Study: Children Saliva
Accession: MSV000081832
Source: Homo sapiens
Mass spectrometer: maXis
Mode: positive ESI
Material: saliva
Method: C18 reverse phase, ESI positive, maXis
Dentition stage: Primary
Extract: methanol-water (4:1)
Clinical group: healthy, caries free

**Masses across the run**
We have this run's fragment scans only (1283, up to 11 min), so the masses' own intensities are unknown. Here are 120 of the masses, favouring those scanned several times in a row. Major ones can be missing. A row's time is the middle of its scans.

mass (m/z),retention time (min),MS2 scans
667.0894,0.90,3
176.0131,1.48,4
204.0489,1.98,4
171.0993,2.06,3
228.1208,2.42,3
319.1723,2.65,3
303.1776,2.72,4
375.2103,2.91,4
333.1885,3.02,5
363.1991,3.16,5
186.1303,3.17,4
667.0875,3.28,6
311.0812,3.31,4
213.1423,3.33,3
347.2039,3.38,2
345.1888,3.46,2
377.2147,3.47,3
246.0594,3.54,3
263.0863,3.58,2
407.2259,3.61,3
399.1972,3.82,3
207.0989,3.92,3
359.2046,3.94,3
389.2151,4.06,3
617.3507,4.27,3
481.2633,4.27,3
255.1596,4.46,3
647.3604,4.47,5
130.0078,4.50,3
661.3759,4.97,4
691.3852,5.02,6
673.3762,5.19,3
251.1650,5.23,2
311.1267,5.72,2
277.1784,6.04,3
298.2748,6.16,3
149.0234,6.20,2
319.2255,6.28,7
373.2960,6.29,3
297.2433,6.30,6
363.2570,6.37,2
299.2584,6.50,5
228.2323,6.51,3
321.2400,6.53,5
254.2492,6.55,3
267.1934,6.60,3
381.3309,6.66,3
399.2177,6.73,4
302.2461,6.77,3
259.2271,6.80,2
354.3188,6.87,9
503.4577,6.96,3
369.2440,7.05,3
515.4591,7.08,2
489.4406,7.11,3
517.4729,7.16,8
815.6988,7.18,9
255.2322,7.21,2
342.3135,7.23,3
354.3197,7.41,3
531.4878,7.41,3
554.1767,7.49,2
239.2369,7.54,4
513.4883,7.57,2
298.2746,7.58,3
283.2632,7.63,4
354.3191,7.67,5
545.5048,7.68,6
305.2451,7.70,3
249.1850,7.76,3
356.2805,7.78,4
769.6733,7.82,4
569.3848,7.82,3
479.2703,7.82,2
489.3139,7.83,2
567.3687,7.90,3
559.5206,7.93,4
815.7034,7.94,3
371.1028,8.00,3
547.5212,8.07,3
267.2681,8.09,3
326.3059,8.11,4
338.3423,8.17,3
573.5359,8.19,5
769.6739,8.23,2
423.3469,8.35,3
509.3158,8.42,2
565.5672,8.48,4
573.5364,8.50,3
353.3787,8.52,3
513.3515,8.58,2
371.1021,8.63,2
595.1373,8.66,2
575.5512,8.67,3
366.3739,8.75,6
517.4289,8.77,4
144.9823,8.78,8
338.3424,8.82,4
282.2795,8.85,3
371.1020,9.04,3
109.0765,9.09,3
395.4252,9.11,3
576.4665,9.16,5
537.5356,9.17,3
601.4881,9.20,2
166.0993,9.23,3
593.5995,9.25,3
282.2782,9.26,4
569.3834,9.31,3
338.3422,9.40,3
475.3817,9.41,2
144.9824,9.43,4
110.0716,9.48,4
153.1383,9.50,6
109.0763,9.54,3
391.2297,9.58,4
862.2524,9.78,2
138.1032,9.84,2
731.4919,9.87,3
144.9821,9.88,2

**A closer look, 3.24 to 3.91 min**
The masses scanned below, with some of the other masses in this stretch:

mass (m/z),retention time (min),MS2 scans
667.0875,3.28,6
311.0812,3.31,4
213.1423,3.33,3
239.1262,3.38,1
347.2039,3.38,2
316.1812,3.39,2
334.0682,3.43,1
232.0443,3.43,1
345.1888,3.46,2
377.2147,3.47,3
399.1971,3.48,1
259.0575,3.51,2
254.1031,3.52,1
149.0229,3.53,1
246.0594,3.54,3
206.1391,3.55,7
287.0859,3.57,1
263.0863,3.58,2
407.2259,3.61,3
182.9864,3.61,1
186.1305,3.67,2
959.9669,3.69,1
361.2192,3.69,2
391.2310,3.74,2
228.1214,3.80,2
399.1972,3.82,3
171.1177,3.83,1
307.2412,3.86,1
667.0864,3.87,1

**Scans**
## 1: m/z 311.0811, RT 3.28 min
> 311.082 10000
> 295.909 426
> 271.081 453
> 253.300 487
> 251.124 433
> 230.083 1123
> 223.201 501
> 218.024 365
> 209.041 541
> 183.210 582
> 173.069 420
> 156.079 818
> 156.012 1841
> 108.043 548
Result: [M+H]+ of C12H14N4O4S; a weak lead is Sulfadimethoxine, COc1cc(NS(=O)(=O)c2ccc(N)cc2)nc(OC)n1 or something close to it.

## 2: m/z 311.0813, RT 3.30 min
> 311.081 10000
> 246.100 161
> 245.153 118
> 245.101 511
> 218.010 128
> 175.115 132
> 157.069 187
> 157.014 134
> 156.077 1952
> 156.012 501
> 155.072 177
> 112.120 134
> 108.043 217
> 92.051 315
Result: [M+H]+ of C12H14N4O4S, probably Sulfadimethoxine, COc1cc(NS(=O)(=O)c2ccc(N)cc2)nc(OC)n1. Class: Benzene and substituted derivatives.
Chance of each structure for C12H14N4O4S [M+H]+:
  Sulfadimethoxine, COc1cc(NS(=O)(=O)c2ccc(N)cc2)nc(OC)n1, p=74%
  sulphamoprine, COc1cc(OC)nc(NS(=O)(=O)c2ccc(N)cc2)n1, p=9%
  Sulfadoxine, COc1ncnc(NS(=O)(=O)c2ccc(N)cc2)c1OC, p=5%
  other, p=12%
Peak formulas, by exact mass:
  m/z 108.043 C4H4N4+•
  m/z 156.012 C6H6NO2S+ from *S(=O)(=O)c1ccc(N)cc1
  m/z 156.077 C6H10N3O2+ from *Nc1cc(OC)nc(OC)n1
  m/z 157.069 C8H13OS+ loss of C4H2N4O3
  m/z 311.081 C12H15N4O4S+ precursor

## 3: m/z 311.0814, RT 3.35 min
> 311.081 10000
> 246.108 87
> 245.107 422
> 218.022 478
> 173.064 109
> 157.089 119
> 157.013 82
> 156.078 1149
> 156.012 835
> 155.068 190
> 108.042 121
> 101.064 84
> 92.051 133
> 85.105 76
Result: [M+H]+ of C12H14N4O4S, probably Sulfadimethoxine, COc1cc(NS(=O)(=O)c2ccc(N)cc2)nc(OC)n1. Class: Benzene and substituted derivatives.
Chance of each structure for C12H14N4O4S [M+H]+:
  Sulfadimethoxine, COc1cc(NS(=O)(=O)c2ccc(N)cc2)nc(OC)n1, p=76%
  sulphamoprine, COc1cc(OC)nc(NS(=O)(=O)c2ccc(N)cc2)n1, p=9%
  Sulfadoxine, COc1ncnc(NS(=O)(=O)c2ccc(N)cc2)c1OC, p=5%
  other, p=10%
Peak formulas, by exact mass:
  m/z 155.068 C6H9N3O2+•
  m/z 156.012 C6H6NO2S+ from *S(=O)(=O)c1ccc(N)cc1
  m/z 157.089 C11H11N+•
  m/z 173.064 C8H13O2S+ loss of C4H2N4O2
  m/z 218.022 C6H8N3O4S+ from *S(=O)(=O)Nc1cc(OC)nc(OC)n1
  m/z 311.081 C12H15N4O4S+ precursor

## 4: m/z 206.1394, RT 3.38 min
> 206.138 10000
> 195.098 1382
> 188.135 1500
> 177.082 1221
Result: Ion formula probably C9H20NO4+. A better scan would help confirm this.

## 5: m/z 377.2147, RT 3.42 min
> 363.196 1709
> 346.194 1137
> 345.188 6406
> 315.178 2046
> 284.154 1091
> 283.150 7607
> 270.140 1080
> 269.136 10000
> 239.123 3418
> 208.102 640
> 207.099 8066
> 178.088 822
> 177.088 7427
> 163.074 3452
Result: [M+H]+ of C14H28N6O6, probably COCN(CO)c1nc(N(COC)COC)nc(N(COC)COC)n1. Class: Organonitrogen compounds.
Chance of each structure for C14H28N6O6 [M+H]+:
  COCN(CO)c1nc(N(COC)COC)nc(N(COC)COC)n1, p=78%
  COCN(COC)c1nc(N(COC)COC)nc(N(COC)OC)n1, p=5%
  other, p=17%
Peak formulas, by exact mass:
  m/z 177.088 C7H9N6+
  m/z 207.099 C8H11N6O+
  m/z 239.123 C8H19N2O6+ loss of C6H10N4
  m/z 269.136 C12H19N3O4+•
  m/z 283.150 C11H19N6O3+
  m/z 315.178 C12H23N6O4+ loss of C2H6O2
  m/z 345.188 C13H25N6O5+ loss of CH4O

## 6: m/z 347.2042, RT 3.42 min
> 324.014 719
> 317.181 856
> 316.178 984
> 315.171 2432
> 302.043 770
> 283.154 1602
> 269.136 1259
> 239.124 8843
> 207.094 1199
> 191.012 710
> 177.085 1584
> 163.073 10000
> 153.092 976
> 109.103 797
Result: Tentatively COCNc1nc(N(COC)COC)nc(N(COC)COC)n1 (C13H26N6O5, [M+H]+).

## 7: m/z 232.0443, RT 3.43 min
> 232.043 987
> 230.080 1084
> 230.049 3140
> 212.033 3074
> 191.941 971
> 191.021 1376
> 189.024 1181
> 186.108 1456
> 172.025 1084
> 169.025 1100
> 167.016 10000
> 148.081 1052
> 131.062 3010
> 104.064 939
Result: Ion formula C9H11FNO3S+; adduct and structure open. A better scan would help confirm this. Some main peaks are unassigned, so the spectrum may be mixed.

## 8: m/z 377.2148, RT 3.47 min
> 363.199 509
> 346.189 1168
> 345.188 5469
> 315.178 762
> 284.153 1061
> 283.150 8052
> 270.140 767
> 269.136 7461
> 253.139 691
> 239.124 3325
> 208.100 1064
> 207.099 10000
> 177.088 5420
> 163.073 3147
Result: C14H28N6O6, [M+H]+: COCN(CO)c1nc(N(COC)COC)nc(N(COC)COC)n1 or an isomer (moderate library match).
Peak formulas, by exact mass:
  m/z 163.073 C6H7N6+
  m/z 239.124 C8H19N2O6+ loss of C6H10N4
  m/z 253.139 C9H21N2O6+ loss of C5H8N4
  m/z 269.136 C12H19N3O4+•
  m/z 283.150 C11H19N6O3+

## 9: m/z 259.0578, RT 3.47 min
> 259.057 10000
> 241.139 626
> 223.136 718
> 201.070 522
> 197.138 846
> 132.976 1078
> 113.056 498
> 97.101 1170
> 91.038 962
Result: Ion formula probably C12H12NaO5+. This ion alone may not settle the call.

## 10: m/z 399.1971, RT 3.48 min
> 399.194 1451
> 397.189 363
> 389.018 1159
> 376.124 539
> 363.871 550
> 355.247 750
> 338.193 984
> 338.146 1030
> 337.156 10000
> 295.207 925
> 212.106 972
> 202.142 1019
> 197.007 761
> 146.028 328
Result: Elutes with scan 5, and together they fit one molecule, C14H28N6O6, as [M+H]+ there and [M+Na]+ here. So this ion is probably C14H28N6NaO6+.

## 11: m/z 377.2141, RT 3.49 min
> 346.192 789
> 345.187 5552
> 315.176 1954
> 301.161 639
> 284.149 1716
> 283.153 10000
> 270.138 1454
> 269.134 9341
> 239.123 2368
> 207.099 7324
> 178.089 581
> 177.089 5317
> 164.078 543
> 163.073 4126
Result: [M+H]+ of C14H28N6O6, probably COCN(CO)c1nc(N(COC)COC)nc(N(COC)COC)n1. Class: Organonitrogen compounds.
Chance of each structure for C14H28N6O6 [M+H]+:
  COCN(CO)c1nc(N(COC)COC)nc(N(COC)COC)n1, p=78%
  COCN(COC)c1nc(N(COC)COC)nc(N(COC)OC)n1, p=5%
  other, p=17%
Peak formulas, by exact mass:
  m/z 163.073 C6H7N6+
  m/z 177.089 C7H9N6+
  m/z 207.099 C8H11N6O+
  m/z 239.123 C8H19N2O6+ loss of C6H10N4
  m/z 283.153 C13H21N3O4+•
  m/z 284.149 C12H20N4O4+•
  m/z 301.161 C11H21N6O4+ loss of C3H8O2
  m/z 315.176 C12H23N6O4+ loss of C2H6O2
  m/z 345.187 C13H25N6O5+ loss of CH4O

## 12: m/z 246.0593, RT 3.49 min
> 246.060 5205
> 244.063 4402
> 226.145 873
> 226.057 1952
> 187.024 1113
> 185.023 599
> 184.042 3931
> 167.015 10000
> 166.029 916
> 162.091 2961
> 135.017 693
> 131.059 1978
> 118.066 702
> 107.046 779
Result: Tentatively 4-(2-acetamidoethyl)benzenesulfonyl fluoride, CC(=O)NCCc1ccc(S(=O)(=O)F)cc1 (C10H12FNO3S, [M+H]+). Class: Benzene and substituted derivatives.
Chance of each structure for C10H12FNO3S [M+H]+:
  4-(2-acetamidoethyl)benzenesulfonyl fluoride, CC(=O)NCCc1ccc(S(=O)(=O)F)cc1, p=70%
  other, p=30%
Peak formulas, by exact mass:
  m/z 162.091 C10H12NO+ loss of HFO2S
  m/z 166.029 C8H5FNO2+
  m/z 167.015 C8H4FO3+
  m/z 184.042 C8H10NO2S+ loss of C2H3FO
  m/z 246.060 C10H13FNO3S+ precursor

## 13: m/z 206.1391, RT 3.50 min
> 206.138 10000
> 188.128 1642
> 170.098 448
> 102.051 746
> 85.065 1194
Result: [M+H]+ of C9H19NO4; a weak lead is Dexpanthenol, CC(C)(CO)C(O)C(=O)NCCCO or something close to it.
Chance of each structure for C9H19NO4 [M+H]+:
  Dexpanthenol, CC(C)(CO)C(O)C(=O)NCCCO, p=32%
  other, p=68%
Peak formulas, by exact mass:
  m/z 85.065 C5H9O+ loss of C4H11NO3
  m/z 188.128 C9H18NO3+ loss of H2O
  m/z 206.138 C9H20NO4+ precursor

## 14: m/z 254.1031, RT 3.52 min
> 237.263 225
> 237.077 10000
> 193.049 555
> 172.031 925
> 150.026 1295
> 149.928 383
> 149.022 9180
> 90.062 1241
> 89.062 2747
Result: Ion formula C12H16NO5+; adduct and structure open.
Peak formulas, by exact mass:
  m/z 149.022 C8H5O3+ loss of C4H11NO2
  m/z 193.049 C10H9O4+ loss of C2H7NO
  m/z 237.077 C12H13O5+ loss of NH3

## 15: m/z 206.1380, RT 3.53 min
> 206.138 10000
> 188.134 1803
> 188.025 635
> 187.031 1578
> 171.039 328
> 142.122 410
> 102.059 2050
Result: Ion formula C9H20NO4+; adduct and structure open. A better scan would help confirm this.

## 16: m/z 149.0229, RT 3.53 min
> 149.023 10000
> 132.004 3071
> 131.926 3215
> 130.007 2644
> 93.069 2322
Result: Ion formula probably C8H5O3+. A better scan would help confirm this.

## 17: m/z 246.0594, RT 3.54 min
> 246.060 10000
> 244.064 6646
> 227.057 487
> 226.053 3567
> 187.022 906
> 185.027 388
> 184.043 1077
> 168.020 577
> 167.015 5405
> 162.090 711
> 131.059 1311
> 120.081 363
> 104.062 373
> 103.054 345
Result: Ion formula C10H13FNO3S+; adduct and structure open.
Peak formulas, by exact mass:
  m/z 162.090 C10H12NO+ loss of HFO2S
  m/z 167.015 C8H7O2S+ loss of C2H6FNO
  m/z 185.027 C8H9O3S+ loss of C2H4FN
  m/z 187.022 C8H8FO2S+ loss of C2H5NO
  m/z 226.053 C10H12NO3S+ loss of HF
  m/z 246.060 C10H13FNO3S+ precursor

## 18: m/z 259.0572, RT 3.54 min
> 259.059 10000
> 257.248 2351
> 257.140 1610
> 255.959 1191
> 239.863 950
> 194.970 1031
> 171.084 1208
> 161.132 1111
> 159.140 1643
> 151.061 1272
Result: Ion formula C12H12NaO5+; adduct and structure open. This ion alone may not settle the call.

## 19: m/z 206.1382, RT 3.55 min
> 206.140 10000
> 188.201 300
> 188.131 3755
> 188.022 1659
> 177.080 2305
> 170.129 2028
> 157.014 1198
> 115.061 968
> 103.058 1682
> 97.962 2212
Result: Ion formula probably C9H20NO4+. A better scan would help confirm this.

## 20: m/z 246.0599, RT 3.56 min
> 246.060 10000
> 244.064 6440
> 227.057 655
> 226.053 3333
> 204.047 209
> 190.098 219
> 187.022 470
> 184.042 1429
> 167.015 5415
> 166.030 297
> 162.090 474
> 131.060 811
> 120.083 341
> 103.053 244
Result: Ion formula C10H13FNO3S+; adduct and structure open. Class: Benzene and substituted derivatives.
Peak formulas, by exact mass:
  m/z 162.090 C10H12NO+ loss of HFO2S
  m/z 166.030 C8H5FNO2+
  m/z 167.015 C8H7O2S+ loss of C2H6FNO
  m/z 184.042 C8H10NO2S+ loss of C2H3FO
  m/z 187.022 C8H8FO2S+ loss of C2H5NO
  m/z 226.053 C10H12NO3S+ loss of HF
  m/z 246.060 C10H13FNO3S+ precursor

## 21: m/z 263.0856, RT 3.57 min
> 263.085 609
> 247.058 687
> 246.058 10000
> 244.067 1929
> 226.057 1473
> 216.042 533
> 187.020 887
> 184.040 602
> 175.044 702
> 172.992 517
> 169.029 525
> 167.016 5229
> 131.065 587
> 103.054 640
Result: Elutes with scan 12, and together they fit one molecule, C10H12FNO3S, as [M+H]+ there and [M+NH4]+ here. [M+NH4]+ of C10H12FNO3S, probably 4-(2-acetamidoethyl)benzenesulfonyl fluoride, CC(=O)NCCc1ccc(S(=O)(=O)F)cc1. Class: Benzene and substituted derivatives.
Chance of each structure for C10H12FNO3S [M+NH4]+:
  4-(2-acetamidoethyl)benzenesulfonyl fluoride, CC(=O)NCCc1ccc(S(=O)(=O)F)cc1, p=72%
  other, p=28%
Peak formulas, by exact mass:
  m/z 103.054 C8H7+
  m/z 169.029 C8H6FO3+
  m/z 184.040 C8H7FNO3+
  m/z 226.057 C10H11FN2OS+•
  m/z 244.067 C10H13FN2O2S+•
  m/z 246.058 C10H13FNO3S+ loss of NH3
  m/z 263.085 C10H16FN2O3S+ precursor

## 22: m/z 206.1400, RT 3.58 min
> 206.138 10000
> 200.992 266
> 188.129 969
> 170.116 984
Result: Ion formula probably C9H20NO4+. A better scan would help confirm this.

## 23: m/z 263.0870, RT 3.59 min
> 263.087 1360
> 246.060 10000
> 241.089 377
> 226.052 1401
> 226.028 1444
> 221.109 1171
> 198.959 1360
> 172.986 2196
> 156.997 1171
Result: Appears at about the same time as scan 12, and together they fit one molecule, C10H12FNO3S, as [M+H]+ there and [M+NH4]+ here. Tentatively 4-(2-acetamidoethyl)benzenesulfonyl fluoride, CC(=O)NCCc1ccc(S(=O)(=O)F)cc1 (C10H12FNO3S, [M+NH4]+). A better scan would help confirm this.
Chance of each structure for C10H12FNO3S [M+NH4]+:
  4-(2-acetamidoethyl)benzenesulfonyl fluoride, CC(=O)NCCc1ccc(S(=O)(=O)F)cc1, p=69%
  other, p=31%
Peak formulas, by exact mass:
  m/z 246.060 C10H13FNO3S+ loss of NH3
  m/z 263.087 C10H16FN2O3S+ precursor

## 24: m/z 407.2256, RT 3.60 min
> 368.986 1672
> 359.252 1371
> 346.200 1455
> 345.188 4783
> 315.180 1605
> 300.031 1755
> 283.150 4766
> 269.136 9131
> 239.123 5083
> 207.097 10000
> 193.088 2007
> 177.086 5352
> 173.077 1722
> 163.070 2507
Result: Ion formula probably C15H31N6O7+.
Chance of each structure for C15H30N6O7 [M+H]+:
  COCOCN(COC)c1nc(N(CO)COC)nc(N(COC)COC)n1, p=26%
  other, p=74%
Peak formulas, by exact mass:
  m/z 163.070 C5H11N2O4+
  m/z 177.086 C6H13N2O4+
  m/z 207.097 C7H15N2O5+
  m/z 239.123 C8H19N2O6+ loss of C7H12N4O
  m/z 269.136 C9H21N2O7+ loss of C6H10N4
  m/z 283.150 C10H23N2O7+ loss of C5H8N4
  m/z 315.180 C14H25N3O5+•
  m/z 345.188 C13H25N6O5+ loss of C2H6O2

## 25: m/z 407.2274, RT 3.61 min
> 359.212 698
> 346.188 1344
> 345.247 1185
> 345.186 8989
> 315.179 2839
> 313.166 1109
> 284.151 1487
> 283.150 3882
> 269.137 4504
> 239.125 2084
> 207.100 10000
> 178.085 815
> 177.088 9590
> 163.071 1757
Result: C15H31N6O7+; most likely C15H30N6O7 as [M+H]+. No structure assigned.
Chance of each structure for C15H30N6O7 [M+H]+:
  COCOCN(COC)c1nc(N(CO)COC)nc(N(COC)COC)n1, p=49%
  other, p=51%
Peak formulas, by exact mass:
  m/z 163.071 C5H11N2O4+
  m/z 178.085 C10H12NO2+
  m/z 239.125 C8H19N2O6+ loss of C7H12N4O
  m/z 283.150 C10H23N2O7+ loss of C5H8N4
  m/z 345.186 C13H25N6O5+ loss of C2H6O2

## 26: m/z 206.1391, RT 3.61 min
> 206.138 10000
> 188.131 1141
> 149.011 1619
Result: Ion formula C9H20NO4+; adduct and structure open. A better scan would help confirm this.

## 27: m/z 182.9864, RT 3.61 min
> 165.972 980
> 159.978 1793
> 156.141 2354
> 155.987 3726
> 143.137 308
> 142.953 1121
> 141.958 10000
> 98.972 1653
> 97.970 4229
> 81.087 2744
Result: Reads as inorganic or metal-containing ion. A better scan would help confirm this.

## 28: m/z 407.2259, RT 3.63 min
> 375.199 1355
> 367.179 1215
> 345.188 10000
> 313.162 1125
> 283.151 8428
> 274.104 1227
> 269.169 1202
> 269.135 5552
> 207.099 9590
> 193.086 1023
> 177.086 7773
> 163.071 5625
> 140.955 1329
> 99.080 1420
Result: Ion formula probably C15H31N6O7+.
Chance of each structure for C15H30N6O7 [M+H]+:
  COCOCN(COC)c1nc(N(CO)COC)nc(N(COC)COC)n1, p=26%
  other, p=74%
Peak formulas, by exact mass:
  m/z 99.080 C6H11O+
  m/z 163.071 C5H11N2O4+
  m/z 177.086 C6H13N2O4+
  m/z 193.086 C11H13O3+
  m/z 269.135 C9H21N2O7+ loss of C6H10N4
  m/z 269.169 C10H25N2O6+ loss of C5H6N4O
  m/z 274.104 C10H16N3O6+ loss of C5H15N3O
  m/z 283.151 C10H23N2O7+ loss of C5H8N4
  m/z 313.162 C12H21N6O4+
  m/z 345.188 C13H25N6O5+ loss of C2H6O2
  m/z 375.199 C14H27N6O6+ loss of CH4O

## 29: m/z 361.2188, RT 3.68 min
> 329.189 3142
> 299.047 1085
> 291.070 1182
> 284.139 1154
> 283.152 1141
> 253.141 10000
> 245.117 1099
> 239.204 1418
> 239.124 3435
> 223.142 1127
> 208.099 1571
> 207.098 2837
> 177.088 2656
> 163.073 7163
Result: Ion formula probably C14H29N6O5+.
Peak formulas, by exact mass:
  m/z 163.073 C6H7N6+
  m/z 207.098 C7H15N2O5+ loss of C7H14N4
  m/z 245.117 C13H15N3O2+•
  m/z 253.141 C12H19N3O3+•
  m/z 283.152 C11H19N6O3+

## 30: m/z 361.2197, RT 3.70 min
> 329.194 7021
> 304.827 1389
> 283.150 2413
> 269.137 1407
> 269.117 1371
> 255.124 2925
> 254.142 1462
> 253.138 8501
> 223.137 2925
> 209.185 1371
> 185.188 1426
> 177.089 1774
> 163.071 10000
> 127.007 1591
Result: C14H29N6O5+; most likely C14H28N6O5 as [M+H]+. No structure assigned. A better scan would help confirm this.
Chance of each structure for C14H28N6O5 [M+H]+:
  CCN(COC)c1nc(N(CO)COC)nc(N(COC)COC)n1, p=7%
  COCN(COC)c1nc(N(C)CCO)nc(N(COC)COC)n1, p=3%
  COCN(C)c1nc(N(CCO)COC)nc(N(COC)COC)n1, p=3%
  COCN(C)c1nc(N(CCO)COC)nc(N(CCO)COC)n1, p=3%
  other, p=84%
Peak formulas, by exact mass:
  m/z 163.071 C5H11N2O4+ loss of C9H18N4O
  m/z 177.089 C7H9N6+
  m/z 269.137 C12H19N3O4+•
  m/z 283.150 C11H19N6O3+
  m/z 329.194 C13H25N6O4+ loss of CH4O

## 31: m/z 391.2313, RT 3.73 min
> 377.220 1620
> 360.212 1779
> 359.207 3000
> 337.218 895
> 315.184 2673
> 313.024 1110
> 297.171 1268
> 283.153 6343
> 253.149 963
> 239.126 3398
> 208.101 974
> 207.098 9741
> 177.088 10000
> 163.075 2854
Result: Level 3: C15H30N6O6 | [M+H]+ | Hexa(methoxymethyl)melamine or isomer | COCN(COC)c1nc(N(COC)COC)nc(N(COC)COC)n1. Class: Organic nitrogen compounds > Organonitrogen compounds.
Peak formulas, by exact mass:
  m/z 283.153 C13H21N3O4+•

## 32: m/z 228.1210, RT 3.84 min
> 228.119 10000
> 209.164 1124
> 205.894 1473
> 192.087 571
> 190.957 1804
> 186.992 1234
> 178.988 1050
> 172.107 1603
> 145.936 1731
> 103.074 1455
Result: Ion formula probably C9H19NNaO4+. This ion alone may not settle the call.

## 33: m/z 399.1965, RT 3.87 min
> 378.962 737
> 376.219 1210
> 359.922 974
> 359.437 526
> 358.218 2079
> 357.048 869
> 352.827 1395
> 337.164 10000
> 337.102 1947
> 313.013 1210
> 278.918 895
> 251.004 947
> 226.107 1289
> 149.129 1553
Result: Ion formula C14H28N6NaO6+; adduct and structure open. This ion alone may not settle the call.

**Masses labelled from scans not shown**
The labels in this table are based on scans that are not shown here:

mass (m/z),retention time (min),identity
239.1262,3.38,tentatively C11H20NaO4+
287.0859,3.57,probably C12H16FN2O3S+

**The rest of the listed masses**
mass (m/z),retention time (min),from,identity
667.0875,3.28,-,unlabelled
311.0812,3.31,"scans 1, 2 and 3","likely Sulfadimethoxine, C12H14N4O4S [M+H]+, often an added standard"
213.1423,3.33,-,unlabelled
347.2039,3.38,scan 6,"tentatively COCNc1nc(N(COC)COC)nc(N(COC)COC)n1, C13H26N6O5 [M+H]+, usually a lab contaminant"
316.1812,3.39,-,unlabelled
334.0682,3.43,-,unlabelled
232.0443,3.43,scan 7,probably C9H11FNO3S+ (the spectrum may be mixed)
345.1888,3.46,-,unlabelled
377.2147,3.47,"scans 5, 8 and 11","likely COCN(CO)c1nc(N(COC)COC)nc(N(COC)COC)n1, C14H28N6O6 [M+H]+, usually a lab contaminant"
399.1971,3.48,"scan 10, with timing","probably [M+Na]+ of the molecule that gives 377.2147 (likely COCN(CO)c1nc(N(COC)COC)nc(N(COC)COC)n1), usually a lab contaminant"
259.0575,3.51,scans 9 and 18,tentatively C12H12NaO5+
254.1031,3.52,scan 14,C12H16NO5+
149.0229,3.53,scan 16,tentatively C8H5O3+
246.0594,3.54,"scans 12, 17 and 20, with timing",probably [M+H]+ of the molecule that gives 263.0863 (likely 4-(2-acetamidoethyl)benzenesulfonyl fluoride)
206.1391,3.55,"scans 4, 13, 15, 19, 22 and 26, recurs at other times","tentatively Dexpanthenol or an isomer, C9H19NO4 [M+H]+ (perhaps background, or a peak's tail)"
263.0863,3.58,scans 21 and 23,"likely 4-(2-acetamidoethyl)benzenesulfonyl fluoride, C10H12FNO3S [M+NH4]+"
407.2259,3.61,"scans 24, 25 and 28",probably C15H30N6O7 [M+H]+
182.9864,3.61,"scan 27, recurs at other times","probably an inorganic or metal-containing ion (perhaps background, or a peak's tail)"
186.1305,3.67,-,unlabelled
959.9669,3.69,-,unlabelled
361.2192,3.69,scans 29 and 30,probably C14H28N6O5 [M+H]+
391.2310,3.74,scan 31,"tentatively Hexa(methoxymethyl)melamine or an isomer, C15H30N6O6 [M+H]+, usually a lab contaminant"
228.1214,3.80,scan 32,tentatively C9H19NNaO4+
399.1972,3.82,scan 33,probably C14H28N6NaO6+
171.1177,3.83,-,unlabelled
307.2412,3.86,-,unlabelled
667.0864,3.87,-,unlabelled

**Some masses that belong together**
- At 3.47 min, 2 masses probably come from one molecule, likely COCN(CO)c1nc(N(COC)COC)nc(N(COC)COC)n1 (C14H28N6O6), usually a lab contaminant: 377.2147 [M+H]+ and 399.1971 [M+Na]+.
- At 3.58 min, 2 masses probably come from one molecule, likely 4-(2-acetamidoethyl)benzenesulfonyl fluoride (C10H12FNO3S): 263.0863 [M+NH4]+ and 246.0594 [M+H]+.